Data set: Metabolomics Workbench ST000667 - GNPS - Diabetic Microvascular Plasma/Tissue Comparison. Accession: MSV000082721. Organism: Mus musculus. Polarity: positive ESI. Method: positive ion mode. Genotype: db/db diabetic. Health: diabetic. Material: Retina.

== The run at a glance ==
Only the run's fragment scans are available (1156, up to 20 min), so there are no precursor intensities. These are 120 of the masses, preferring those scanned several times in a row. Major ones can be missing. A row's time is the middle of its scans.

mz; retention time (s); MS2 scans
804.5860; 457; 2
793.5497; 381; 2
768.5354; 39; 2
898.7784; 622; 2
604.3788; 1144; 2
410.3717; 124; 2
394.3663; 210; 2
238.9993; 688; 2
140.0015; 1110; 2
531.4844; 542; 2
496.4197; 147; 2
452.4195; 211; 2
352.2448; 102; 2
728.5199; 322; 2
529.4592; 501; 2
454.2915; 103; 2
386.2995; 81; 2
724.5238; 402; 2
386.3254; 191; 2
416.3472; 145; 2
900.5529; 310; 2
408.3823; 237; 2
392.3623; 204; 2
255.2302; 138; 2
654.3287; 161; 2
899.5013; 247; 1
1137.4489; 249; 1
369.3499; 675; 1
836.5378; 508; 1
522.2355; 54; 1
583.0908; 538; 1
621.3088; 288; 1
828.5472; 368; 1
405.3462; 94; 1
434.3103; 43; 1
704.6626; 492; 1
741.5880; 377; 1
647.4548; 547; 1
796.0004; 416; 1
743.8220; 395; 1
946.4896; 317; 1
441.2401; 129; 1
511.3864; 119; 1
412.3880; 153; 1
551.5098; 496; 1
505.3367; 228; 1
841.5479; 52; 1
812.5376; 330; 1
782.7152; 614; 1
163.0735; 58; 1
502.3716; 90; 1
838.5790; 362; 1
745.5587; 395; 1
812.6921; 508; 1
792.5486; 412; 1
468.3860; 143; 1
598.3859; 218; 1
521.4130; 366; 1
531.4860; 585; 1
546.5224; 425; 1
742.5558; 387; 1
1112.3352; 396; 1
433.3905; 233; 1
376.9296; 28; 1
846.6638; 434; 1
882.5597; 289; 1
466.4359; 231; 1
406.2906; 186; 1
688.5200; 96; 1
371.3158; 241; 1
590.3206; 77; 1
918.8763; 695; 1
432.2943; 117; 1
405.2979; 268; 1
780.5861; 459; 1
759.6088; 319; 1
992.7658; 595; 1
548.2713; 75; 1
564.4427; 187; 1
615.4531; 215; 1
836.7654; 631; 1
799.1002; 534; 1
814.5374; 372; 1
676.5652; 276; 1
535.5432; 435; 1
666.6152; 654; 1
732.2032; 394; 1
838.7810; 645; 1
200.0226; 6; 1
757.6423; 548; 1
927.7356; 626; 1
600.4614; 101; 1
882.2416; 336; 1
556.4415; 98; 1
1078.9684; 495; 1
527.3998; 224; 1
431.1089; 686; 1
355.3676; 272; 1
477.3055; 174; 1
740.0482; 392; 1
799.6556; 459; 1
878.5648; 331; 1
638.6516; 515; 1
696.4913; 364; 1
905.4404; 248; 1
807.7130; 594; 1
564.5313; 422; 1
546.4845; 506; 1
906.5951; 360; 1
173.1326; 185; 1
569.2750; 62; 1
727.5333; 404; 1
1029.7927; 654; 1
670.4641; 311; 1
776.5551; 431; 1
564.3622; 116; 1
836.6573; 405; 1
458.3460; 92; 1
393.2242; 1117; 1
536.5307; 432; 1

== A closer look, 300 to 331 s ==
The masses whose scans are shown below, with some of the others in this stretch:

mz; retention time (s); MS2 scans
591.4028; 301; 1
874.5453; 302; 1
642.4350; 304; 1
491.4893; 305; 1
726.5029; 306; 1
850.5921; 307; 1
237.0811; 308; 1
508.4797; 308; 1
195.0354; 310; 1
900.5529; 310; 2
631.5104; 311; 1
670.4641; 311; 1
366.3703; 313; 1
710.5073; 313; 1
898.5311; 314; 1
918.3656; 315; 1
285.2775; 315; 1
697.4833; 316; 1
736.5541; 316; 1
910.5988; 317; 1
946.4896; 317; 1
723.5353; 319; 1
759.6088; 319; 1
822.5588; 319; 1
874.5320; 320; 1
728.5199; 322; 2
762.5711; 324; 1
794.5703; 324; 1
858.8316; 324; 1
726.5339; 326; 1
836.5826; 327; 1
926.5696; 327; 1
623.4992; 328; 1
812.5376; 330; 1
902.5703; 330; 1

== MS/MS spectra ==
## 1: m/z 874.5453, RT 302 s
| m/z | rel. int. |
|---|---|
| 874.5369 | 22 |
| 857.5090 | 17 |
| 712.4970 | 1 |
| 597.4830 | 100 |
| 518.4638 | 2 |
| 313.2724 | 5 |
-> Likely formula C45H77O13P ([M+NH4]+, ion C45H81NO13P+). This scan alone may not settle the call. (p = 0.78)

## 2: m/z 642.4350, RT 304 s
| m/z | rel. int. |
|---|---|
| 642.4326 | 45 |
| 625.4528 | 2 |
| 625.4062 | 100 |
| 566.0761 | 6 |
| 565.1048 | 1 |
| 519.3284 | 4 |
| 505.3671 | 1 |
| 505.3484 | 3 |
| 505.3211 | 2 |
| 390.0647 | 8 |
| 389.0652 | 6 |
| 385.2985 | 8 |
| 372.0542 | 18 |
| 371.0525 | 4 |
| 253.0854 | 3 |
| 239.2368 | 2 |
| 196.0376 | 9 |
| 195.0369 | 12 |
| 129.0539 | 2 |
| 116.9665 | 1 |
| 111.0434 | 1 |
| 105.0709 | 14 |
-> By mass alone: 105.0709 C8H9+. Ranked ion formulas (unconfirmed): C38H60NO7+, score 0.38.

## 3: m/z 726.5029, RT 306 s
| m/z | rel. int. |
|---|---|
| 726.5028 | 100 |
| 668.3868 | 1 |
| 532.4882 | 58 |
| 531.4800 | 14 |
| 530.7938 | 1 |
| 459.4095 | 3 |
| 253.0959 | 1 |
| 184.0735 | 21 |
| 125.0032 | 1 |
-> Likely formula C40H72NO8P ([M+H]+, ion C40H73NO8P+). (p = 0.81)

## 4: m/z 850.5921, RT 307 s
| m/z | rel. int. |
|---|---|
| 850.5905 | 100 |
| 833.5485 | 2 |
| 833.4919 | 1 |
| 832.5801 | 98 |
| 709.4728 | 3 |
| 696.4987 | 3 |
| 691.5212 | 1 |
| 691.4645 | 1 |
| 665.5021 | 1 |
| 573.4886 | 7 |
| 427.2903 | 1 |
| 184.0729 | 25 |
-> Likely the lipid PC 40:6;O (C48H84NO9P, [M+H]+). This scan alone may not settle the call. (p = 0.72)

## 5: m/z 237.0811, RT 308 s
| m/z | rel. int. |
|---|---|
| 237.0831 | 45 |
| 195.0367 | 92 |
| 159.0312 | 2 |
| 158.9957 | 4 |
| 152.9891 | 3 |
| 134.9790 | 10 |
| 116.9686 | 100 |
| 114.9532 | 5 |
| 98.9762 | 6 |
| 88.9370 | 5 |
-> Likely inorganic or metal-containing ion. (p = 0.93)

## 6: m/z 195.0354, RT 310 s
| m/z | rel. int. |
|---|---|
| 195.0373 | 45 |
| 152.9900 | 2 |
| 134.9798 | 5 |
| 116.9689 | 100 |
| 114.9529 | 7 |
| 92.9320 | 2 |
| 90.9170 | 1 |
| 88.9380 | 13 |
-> Likely inorganic or metal-containing ion. (p = 0.80)

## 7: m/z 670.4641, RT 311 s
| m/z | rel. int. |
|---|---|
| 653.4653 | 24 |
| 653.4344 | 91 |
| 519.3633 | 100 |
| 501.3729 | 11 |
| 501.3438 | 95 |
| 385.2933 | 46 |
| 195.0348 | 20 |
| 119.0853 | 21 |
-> By mass alone: 119.0853 C9H11+. Ranked ion formulas (unconfirmed): C35H69NNaO7S+, score 0.30.

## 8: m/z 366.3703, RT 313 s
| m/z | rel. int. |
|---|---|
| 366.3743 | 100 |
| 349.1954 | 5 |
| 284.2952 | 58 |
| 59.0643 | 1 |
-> Composition C24H48NO+; not identified further. (p = 0.96).
Structure candidates for C24H47NO [M+H]+, most likely first: N-cyclohexyloctadecanamide, CCCCCCCCCCCCCCCCCC(=O)NC1CCCCC1 0.22; N-(3-ethylcyclobutyl)octadecanamide, CCCCCCCCCCCCCCCCCC(=O)NC1CC(CC)C1 0.03; none of these 0.75

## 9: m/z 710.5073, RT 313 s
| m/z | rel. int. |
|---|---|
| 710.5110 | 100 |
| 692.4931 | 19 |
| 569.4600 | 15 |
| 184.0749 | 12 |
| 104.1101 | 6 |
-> Best ion formula, uncertain: C40H73NO7P+. (p = 0.74)

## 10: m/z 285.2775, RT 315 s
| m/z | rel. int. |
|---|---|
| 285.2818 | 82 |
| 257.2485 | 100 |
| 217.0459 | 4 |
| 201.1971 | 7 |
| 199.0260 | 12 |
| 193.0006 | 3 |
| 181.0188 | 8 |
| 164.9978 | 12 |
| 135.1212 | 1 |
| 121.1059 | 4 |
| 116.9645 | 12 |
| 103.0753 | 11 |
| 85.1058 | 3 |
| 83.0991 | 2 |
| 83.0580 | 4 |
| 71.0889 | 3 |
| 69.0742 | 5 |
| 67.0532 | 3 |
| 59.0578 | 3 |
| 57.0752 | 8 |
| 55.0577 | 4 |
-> Neutral losses: C2H4 to 257.2485. Ranked ion formulas (unconfirmed): C18H37O2+, score 0.27.

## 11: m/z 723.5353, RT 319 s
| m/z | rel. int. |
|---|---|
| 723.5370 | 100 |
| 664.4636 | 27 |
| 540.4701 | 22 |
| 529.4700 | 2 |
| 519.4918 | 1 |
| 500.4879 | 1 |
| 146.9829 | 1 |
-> Neutral losses: C3H9N to 664.4636. Tentatively the lipid SM 34:2;O2 (C39H77N2O6P, [M+Na]+). (p = 0.55)

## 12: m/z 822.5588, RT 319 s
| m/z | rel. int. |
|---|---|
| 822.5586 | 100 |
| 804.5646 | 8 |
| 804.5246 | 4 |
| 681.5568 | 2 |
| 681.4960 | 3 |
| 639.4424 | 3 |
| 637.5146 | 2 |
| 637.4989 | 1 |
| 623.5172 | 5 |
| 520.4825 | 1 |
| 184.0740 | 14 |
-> Likely formula C46H80NO9P ([M+H]+, ion C46H81NO9P+). (p = 0.79)

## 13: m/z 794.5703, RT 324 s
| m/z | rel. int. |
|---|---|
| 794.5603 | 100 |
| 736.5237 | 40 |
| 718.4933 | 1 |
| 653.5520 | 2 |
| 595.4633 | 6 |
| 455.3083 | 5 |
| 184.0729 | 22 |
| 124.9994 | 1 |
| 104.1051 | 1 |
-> Likely formula C45H80NO8P ([M+H]+, ion C45H81NO8P+). (p = 0.80) Class: Glycerophospholipids. This scan alone may not settle the call.

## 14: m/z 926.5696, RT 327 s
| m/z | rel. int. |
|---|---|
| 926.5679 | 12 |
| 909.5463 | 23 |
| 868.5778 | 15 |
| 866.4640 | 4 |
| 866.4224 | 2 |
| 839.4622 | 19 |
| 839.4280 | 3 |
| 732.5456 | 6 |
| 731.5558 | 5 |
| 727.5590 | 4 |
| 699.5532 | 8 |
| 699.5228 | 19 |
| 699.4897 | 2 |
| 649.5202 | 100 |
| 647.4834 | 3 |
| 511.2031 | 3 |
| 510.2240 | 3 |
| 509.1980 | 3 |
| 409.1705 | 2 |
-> phosphatidylinositol; PI 40:7; C49H81O13P; [M+NH4]+.

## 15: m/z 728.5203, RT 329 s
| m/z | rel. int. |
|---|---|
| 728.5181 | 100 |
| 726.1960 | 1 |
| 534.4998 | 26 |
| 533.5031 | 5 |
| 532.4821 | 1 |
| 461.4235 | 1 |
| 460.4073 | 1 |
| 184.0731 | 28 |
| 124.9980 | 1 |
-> Level 3: PC 32:3 | C40H74NO8P | [M+H]+. Sum composition; the individual chains are not resolved.

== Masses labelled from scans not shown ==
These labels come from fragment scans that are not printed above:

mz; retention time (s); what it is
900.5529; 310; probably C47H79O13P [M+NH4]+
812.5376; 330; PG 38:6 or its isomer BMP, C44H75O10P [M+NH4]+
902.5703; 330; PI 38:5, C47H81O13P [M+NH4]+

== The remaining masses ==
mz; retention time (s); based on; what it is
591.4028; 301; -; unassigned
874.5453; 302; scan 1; probably C45H77O13P [M+NH4]+
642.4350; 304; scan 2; unassigned
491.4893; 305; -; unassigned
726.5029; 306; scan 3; probably C40H72NO8P [M+H]+
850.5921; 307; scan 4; likely PC 40:6;O, C48H84NO9P [M+H]+
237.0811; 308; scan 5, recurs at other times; probably an inorganic or metal-containing ion (perhaps background, or a peak's tail)
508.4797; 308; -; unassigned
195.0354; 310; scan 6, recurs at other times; probably an inorganic or metal-containing ion (perhaps background, or a peak's tail)
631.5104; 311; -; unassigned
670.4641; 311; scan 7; unassigned
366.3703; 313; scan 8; C24H48NO+
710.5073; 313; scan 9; tentatively C40H73NO7P+
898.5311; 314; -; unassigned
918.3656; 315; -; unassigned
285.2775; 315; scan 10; unassigned
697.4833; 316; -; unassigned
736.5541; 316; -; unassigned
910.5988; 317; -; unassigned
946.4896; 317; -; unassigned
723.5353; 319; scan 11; tentatively SM 34:2;O2, C39H77N2O6P [M+Na]+
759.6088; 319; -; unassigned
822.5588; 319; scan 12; probably C46H80NO9P [M+H]+
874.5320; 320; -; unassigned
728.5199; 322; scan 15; PC 32:3, C40H74NO8P [M+H]+
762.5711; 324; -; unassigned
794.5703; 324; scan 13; probably C45H80NO8P [M+H]+
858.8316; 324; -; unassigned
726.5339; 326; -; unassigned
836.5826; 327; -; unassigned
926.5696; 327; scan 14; PI 40:7, C49H81O13P [M+NH4]+
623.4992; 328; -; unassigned